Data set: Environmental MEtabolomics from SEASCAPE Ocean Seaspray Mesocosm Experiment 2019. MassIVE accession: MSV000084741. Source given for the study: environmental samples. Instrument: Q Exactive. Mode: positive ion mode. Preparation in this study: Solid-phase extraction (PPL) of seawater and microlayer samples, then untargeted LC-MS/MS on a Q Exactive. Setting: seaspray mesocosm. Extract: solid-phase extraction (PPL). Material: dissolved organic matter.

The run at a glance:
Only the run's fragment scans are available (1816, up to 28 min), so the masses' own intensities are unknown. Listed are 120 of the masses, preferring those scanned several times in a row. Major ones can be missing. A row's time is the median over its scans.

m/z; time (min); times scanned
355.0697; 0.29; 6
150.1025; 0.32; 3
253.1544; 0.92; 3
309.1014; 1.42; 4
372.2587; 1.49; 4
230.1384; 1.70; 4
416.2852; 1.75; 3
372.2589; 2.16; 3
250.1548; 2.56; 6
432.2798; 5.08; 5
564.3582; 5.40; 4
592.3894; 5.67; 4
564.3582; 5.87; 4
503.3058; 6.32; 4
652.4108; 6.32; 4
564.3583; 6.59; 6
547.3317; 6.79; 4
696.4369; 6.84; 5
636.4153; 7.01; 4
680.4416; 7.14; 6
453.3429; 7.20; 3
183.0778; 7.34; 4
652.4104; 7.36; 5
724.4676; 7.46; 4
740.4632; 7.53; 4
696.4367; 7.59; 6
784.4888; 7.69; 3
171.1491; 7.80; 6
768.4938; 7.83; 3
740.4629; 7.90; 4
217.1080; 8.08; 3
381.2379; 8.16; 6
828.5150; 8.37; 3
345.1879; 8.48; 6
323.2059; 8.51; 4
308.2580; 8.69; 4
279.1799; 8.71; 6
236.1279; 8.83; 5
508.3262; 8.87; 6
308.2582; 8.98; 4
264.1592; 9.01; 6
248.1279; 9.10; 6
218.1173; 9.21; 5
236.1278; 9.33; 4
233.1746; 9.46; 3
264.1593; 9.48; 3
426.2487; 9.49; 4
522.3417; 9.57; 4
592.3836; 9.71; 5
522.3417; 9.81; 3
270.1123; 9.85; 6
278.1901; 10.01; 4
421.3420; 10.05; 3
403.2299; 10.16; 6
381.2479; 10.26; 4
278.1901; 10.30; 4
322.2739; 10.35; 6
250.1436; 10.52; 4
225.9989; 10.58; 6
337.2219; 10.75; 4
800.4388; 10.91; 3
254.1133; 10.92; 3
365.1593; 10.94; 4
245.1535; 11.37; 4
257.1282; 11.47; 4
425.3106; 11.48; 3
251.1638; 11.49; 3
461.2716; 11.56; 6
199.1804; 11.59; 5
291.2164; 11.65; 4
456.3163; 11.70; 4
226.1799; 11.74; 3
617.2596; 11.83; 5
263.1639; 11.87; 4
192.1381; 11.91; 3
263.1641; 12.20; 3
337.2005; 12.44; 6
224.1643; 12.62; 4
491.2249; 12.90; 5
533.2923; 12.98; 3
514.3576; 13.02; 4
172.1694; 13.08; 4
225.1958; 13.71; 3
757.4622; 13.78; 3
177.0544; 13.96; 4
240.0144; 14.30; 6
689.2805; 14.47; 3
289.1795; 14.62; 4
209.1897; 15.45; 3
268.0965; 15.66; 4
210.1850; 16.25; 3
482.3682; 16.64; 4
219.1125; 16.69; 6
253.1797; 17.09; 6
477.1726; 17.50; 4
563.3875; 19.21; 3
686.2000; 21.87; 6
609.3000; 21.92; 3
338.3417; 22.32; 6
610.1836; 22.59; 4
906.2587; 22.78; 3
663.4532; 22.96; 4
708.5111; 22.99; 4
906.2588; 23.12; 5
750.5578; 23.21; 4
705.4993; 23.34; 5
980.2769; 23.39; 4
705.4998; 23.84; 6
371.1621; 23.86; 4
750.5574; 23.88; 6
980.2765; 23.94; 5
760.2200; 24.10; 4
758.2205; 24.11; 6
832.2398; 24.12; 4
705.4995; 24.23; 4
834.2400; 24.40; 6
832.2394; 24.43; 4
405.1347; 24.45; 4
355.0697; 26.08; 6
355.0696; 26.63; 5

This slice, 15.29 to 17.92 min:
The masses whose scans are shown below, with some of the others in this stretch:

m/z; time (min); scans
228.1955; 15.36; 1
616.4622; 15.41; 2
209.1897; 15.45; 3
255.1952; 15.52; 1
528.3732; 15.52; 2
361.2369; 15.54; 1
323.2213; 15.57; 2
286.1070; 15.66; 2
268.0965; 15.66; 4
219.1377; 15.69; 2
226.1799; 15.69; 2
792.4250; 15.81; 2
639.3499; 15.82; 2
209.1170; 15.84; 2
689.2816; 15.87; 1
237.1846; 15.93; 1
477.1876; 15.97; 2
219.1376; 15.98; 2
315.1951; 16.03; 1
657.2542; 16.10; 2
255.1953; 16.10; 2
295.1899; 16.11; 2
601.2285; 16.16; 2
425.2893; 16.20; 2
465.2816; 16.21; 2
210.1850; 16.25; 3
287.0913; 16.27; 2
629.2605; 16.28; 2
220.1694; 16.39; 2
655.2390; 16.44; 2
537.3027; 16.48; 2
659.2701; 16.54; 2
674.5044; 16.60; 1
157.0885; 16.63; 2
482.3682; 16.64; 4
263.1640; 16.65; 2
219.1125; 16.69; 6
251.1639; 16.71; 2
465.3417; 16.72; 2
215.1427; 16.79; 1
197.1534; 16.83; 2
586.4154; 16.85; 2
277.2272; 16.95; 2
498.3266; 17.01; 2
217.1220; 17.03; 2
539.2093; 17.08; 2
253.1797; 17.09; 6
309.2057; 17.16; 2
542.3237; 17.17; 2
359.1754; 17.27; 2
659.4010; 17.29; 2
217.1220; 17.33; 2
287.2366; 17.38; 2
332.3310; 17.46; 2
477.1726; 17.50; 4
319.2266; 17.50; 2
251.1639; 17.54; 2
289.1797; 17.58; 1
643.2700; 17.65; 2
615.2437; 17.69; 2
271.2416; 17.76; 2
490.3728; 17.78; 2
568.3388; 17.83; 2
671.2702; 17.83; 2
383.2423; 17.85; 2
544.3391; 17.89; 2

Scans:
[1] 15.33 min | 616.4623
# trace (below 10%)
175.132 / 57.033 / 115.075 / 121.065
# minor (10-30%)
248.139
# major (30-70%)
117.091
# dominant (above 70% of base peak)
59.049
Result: Fragments: 175.132 C9H19O3+, 117.091 C6H13O2+, 59.049 C3H7O+. Likely PPG (10), CC(O)COC(C)COC(C)COC(C)COC(C)COC(C)COC(C)COC(C)COC(C)COC(C)CO (C30H62O11, [M+NH4]+). Confidence 0.81. Class: Organooxygen compounds.
Structure candidates for C30H62O11 [M+NH4]+, most likely first: PPG (10), CC(O)COC(C)COC(C)COC(C)COC(C)COC(C)COC(C)COC(C)COC(C)COC(C)CO: 81%; CC(O)COC(C)COC(C)COC(C)COC(C)COCC(C)OCC(C)OCC(C)OCC(C)OCC(C)O: 6%; not listed: 13%

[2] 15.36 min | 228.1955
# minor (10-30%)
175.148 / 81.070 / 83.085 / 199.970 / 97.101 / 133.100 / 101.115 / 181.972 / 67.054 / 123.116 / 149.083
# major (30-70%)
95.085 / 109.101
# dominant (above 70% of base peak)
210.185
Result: Fragment formulas: 210.185 C13H24NO+, 109.101 C8H13+, 95.085 C7H11+. C13H26NO2+; most likely C13H25NO2 as [M+H]+. No structure assigned. Confidence 0.86.
Structure candidates for C13H25NO2 [M+H]+, most likely first: 13-aminotridec-8-enoic acid, NCCCCC=CCCCCCCC(=O)O: 32%; not listed: 68%

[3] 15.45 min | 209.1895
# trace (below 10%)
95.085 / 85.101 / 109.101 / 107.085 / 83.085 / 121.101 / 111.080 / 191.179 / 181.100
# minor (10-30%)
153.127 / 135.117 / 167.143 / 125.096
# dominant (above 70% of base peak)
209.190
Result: Assigned product ions: 167.143 C11H19O+, 153.127 C10H17O+, 135.117 C10H15+. Composition C14H25O+; not identified further. Confidence 1.00.

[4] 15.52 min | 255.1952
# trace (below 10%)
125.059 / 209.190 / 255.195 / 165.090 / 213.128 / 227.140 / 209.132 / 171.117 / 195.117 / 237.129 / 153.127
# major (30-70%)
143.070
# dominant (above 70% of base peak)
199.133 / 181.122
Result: Composition C15H27O3+; not identified further. Confidence 1.00.

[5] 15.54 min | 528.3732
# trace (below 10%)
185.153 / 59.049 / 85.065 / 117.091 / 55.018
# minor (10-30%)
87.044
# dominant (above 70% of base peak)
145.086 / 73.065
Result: Peaks explained: 145.086 C7H13O3+, 73.065 C4H9O+. C25H54NO10+; most likely C25H50O10 as [M+NH4]+. No structure assigned. Confidence 0.84.

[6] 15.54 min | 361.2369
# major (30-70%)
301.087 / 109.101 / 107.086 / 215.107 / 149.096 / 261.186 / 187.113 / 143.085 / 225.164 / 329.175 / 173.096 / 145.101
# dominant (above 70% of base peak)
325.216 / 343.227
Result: Losses from the precursor: 2 H2O to 325.216. C22H33O4+; most likely C22H32O4 as [M+H]+. No structure assigned. Confidence 0.84.

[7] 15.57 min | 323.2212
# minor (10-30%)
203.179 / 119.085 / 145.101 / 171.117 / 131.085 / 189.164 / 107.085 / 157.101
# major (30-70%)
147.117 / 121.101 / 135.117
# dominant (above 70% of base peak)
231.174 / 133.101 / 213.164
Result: Peaks explained: 231.174 C16H23O+, 213.164 C16H21+, 147.117 C11H15+, 135.117 C10H15+, 133.101 C10H13+, 121.101 C9H13+. Composition C19H31O4+; not identified further. Confidence 1.00.

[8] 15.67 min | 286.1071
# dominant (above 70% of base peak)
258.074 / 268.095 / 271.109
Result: Composition C16H16NO4+; not identified further. This scan alone may not settle the call.

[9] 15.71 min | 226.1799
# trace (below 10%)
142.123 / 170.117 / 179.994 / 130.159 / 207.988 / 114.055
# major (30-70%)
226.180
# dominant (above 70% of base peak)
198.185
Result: Losses from the precursor: CO to 198.185. Tentatively 5-(dibutylamino)-5-oxopentanoic acid, CCCCN(CCCC)C(=O)CCCC(=O)O or a related isomer (C13H25NO3, [M+H-H2O]+). Confidence 0.52. Class: Fatty Acyls.
Structure candidates for C13H25NO3 [M+H-H2O]+, most likely first: 5-(dibutylamino)-5-oxopentanoic acid, CCCCN(CCCC)C(=O)CCCC(=O)O: 33%; 5-[bis(2-methylpropyl)amino]-5-oxopentanoic acid, CC(C)CN(CC(C)C)C(=O)CCCC(=O)O: 6%; not listed: 61%

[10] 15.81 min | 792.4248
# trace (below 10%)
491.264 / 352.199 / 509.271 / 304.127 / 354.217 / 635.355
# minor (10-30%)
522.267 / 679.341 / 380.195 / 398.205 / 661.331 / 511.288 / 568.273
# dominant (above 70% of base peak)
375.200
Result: C39H59N7NaO9+; most likely C39H59N7O9 as [M+Na]+. No structure assigned. Confidence 0.81.

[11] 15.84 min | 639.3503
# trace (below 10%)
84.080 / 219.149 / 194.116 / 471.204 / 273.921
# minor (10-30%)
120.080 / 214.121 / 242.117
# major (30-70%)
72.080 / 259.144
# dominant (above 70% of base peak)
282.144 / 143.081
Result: Fragments with one fitting formula: 143.081 C6H11N2O2+, 120.080 C8H10N+, 84.080 C5H10N+, 72.080 C4H10N+. Possible markers: 120.080 (phenylalanine immonium). No formula scored well. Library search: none.

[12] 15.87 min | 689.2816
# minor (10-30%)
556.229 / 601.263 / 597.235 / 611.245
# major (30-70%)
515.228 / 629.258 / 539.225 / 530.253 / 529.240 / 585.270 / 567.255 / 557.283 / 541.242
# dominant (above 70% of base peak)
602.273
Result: Assigned product ions: 629.258 C34H37N4O8+, 602.273 C35H40NO8+, 601.263 C33H37N4O7+, 530.253 C32H36NO6+. C36H41N4O10+; most likely C36H40N4O10 as [M+H]+. No structure assigned. Confidence 0.70.

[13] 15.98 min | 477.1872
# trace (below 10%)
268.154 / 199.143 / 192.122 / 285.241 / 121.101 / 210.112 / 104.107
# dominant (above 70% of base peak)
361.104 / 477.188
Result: No formula scored well. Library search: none.

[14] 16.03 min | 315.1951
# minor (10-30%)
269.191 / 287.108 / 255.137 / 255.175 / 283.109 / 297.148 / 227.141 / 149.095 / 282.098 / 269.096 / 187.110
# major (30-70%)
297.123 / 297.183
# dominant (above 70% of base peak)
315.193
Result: Losses from the precursor: C2H4O2 to 255.175. Peaks explained: 255.137 C17H19O2+, 149.095 C10H13O+. Composition C20H27O3+; not identified further.

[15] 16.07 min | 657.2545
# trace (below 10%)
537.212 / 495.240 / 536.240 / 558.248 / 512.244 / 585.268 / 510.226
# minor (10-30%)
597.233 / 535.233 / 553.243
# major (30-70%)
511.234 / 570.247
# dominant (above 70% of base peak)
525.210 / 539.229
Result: Losses from the precursor: C2H4O2 to 597.233. Candidate ion formulas, none certain: C35H37N4O9+, score 0.14. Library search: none.

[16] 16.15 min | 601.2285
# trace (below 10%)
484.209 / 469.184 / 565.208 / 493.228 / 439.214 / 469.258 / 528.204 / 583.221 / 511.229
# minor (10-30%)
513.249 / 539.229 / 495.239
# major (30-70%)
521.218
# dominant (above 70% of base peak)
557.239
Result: Losses from the precursor: CO2 to 557.239. Peaks explained: 565.208 C32H29N4O6+, 557.239 C31H33N4O6+, 539.229 C31H31N4O5+, 521.218 C31H29N4O4+, 513.249 C30H33N4O4+, 495.239 C30H31N4O3+. C32H33N4O8+; most likely C32H32N4O8 as [M+H]+. No structure assigned. Confidence 0.85.

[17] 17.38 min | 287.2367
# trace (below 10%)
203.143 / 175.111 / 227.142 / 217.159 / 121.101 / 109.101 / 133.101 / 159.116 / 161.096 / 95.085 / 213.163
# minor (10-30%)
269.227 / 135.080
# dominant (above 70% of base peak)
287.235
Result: Composition C20H31O+; not identified further. Confidence 1.00.

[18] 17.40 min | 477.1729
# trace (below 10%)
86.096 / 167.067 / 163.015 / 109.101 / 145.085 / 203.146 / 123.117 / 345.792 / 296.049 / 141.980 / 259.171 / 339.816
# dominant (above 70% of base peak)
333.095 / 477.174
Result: Assigned product ions: 333.095 C15H18NaO7+, 167.067 C7H12NaO3+. Composition C22H30NaO10+; not identified further. Confidence 0.97.

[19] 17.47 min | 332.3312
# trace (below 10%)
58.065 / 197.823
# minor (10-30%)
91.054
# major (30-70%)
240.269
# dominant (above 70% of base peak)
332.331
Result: [M]+ of C23H42N: Benzyl-dimethyl-tetradecylammonium, CCCCCCCCCCCCCC[N+](C)(C)Cc1ccccc1, or an isomer much like it. Confidence 0.97. Class: Benzene and substituted derivatives.

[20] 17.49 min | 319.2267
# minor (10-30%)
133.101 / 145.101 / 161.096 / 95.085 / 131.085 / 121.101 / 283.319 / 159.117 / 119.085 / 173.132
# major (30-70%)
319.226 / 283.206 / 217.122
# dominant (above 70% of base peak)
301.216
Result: Assigned product ions: 301.216 C20H29O2+, 217.122 C14H17O2+, 145.101 C11H13+, 133.101 C10H13+. Composition C20H31O3+; not identified further. Confidence 1.00.

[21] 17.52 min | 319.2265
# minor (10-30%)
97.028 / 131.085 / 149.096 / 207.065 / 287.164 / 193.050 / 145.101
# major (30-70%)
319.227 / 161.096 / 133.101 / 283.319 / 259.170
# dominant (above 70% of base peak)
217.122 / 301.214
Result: C20H31O3+; most likely C20H30O3 as [M+H]+. No structure assigned. Confidence 0.85.

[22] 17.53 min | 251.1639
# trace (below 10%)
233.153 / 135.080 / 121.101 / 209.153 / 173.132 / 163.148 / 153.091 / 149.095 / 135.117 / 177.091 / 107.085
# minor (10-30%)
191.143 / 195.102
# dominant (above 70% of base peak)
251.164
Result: Composition C15H23O3+; not identified further. Confidence 1.00.

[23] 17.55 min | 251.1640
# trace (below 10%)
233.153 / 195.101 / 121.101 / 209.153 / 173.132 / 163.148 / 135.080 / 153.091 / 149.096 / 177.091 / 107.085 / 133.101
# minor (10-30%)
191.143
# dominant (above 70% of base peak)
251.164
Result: Composition C15H23O3+; not identified further. Confidence 1.00.

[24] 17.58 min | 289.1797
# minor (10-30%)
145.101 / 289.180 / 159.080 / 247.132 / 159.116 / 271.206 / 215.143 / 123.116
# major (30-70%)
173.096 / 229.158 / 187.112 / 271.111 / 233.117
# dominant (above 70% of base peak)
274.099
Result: Losses from the precursor: C3H6 to 247.132, C4H8 to 233.117, C2H4O2 to 229.158. Assigned ions: 229.158 C16H21O+, 173.096 C12H13O+. Composition C18H25O3+; not identified further. Confidence 0.99.

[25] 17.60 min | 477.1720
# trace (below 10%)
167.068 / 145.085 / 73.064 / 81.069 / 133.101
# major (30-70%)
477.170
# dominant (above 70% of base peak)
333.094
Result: Composition C22H30NaO10+; not identified further. Confidence 0.97.

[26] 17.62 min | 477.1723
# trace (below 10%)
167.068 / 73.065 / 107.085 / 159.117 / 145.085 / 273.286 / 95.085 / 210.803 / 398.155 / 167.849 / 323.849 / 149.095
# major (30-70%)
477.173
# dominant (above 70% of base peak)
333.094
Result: Composition C22H30NaO10+; not identified further. Confidence 0.97.

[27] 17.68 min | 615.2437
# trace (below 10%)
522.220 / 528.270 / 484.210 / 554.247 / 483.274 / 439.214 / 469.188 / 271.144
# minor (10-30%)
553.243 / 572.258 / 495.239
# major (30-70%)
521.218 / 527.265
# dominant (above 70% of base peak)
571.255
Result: C33H35N4O8+; most likely C33H34N4O8 as [M+H]+. No structure assigned. Confidence 0.97.

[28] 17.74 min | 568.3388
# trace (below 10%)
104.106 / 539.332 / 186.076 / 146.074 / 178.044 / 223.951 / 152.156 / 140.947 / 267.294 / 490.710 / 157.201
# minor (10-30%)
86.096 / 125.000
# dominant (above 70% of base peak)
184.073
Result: Lipid: LPC 22:6 (C30H50NO7P, [M+H]+). The chain is known only by its carbons and double bonds.

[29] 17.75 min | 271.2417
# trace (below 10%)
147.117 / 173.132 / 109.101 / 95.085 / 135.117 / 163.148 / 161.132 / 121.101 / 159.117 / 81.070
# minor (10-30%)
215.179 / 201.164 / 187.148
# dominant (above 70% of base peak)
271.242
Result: Composition C20H31+; not identified further. Confidence 1.00.

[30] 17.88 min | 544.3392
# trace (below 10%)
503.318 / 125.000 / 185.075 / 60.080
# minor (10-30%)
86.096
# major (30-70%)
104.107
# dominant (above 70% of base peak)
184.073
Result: Level 3: LPC 20:4 | C28H50NO7P | [M+H]+. Double-bond position and branching are not determined.

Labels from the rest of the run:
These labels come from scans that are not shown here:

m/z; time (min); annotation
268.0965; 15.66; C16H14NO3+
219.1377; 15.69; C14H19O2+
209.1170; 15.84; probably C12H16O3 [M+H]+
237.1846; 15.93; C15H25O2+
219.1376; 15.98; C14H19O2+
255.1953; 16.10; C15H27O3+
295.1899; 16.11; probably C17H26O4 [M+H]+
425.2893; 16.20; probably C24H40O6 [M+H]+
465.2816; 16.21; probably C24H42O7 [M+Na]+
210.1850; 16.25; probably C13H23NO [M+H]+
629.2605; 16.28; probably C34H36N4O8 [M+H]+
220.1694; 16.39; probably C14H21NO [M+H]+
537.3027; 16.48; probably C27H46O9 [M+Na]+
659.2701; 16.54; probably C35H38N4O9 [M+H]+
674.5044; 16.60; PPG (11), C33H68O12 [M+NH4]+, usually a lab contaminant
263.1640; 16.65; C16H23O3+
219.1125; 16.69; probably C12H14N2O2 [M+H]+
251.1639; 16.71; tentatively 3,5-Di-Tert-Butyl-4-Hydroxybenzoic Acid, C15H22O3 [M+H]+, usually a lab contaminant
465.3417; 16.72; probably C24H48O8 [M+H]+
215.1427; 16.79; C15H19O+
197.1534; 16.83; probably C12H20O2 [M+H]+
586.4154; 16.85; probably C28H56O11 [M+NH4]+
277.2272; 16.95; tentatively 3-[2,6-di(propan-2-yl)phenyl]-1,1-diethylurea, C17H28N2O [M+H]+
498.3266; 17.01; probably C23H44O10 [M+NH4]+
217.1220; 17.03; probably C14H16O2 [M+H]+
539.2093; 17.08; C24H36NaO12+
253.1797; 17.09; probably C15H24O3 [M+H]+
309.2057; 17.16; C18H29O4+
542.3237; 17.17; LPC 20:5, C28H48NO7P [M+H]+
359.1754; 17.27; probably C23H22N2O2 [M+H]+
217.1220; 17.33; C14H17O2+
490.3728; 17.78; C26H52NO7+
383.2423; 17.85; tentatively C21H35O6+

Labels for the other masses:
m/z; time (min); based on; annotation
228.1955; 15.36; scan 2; probably C13H25NO2 [M+H]+
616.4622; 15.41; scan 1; likely PPG (10), C30H62O11 [M+NH4]+, usually a lab contaminant
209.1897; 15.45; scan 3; C14H25O+
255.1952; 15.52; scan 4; C15H27O3+
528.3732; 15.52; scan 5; probably C25H50O10 [M+NH4]+
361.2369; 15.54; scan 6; probably C22H32O4 [M+H]+
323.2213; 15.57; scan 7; C19H31O4+
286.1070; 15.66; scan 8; probably C16H16NO4+
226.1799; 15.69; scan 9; tentatively 5-(dibutylamino)-5-oxopentanoic acid or an isomer, C13H25NO3 [M+H-H2O]+
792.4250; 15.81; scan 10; probably C39H59N7O9 [M+Na]+
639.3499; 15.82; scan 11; unknown
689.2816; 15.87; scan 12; probably C36H40N4O10 [M+H]+
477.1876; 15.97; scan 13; unknown
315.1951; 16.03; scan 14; probably C20H27O3+
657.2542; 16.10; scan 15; unknown
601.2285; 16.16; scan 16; probably C32H32N4O8 [M+H]+
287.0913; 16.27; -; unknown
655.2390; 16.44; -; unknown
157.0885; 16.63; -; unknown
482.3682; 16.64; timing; probably [M+NH4]+ of the molecule that gives 465.3417 (C24H48O8)
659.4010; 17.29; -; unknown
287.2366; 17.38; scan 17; C20H31O+
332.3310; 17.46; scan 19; Benzyl-dimethyl-tetradecylammonium or an isomer, C23H42N [M]+, usually a lab contaminant
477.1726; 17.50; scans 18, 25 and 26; C22H30NaO10+
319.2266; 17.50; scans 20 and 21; probably C20H30O3 [M+H]+
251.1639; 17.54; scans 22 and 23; C15H23O3+
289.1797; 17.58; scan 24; C18H25O3+
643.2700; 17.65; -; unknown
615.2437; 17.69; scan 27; probably C33H34N4O8 [M+H]+
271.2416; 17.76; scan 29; C20H31+
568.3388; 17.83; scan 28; LPC 22:6, C30H50NO7P [M+H]+
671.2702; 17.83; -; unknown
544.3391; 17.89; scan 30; LPC 20:4, C28H50NO7P [M+H]+

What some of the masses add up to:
- At 16.72 min, 2 masses probably come from one molecule, C24H48O8: 465.3417 [M+H]+ and 482.3682 [M+NH4]+.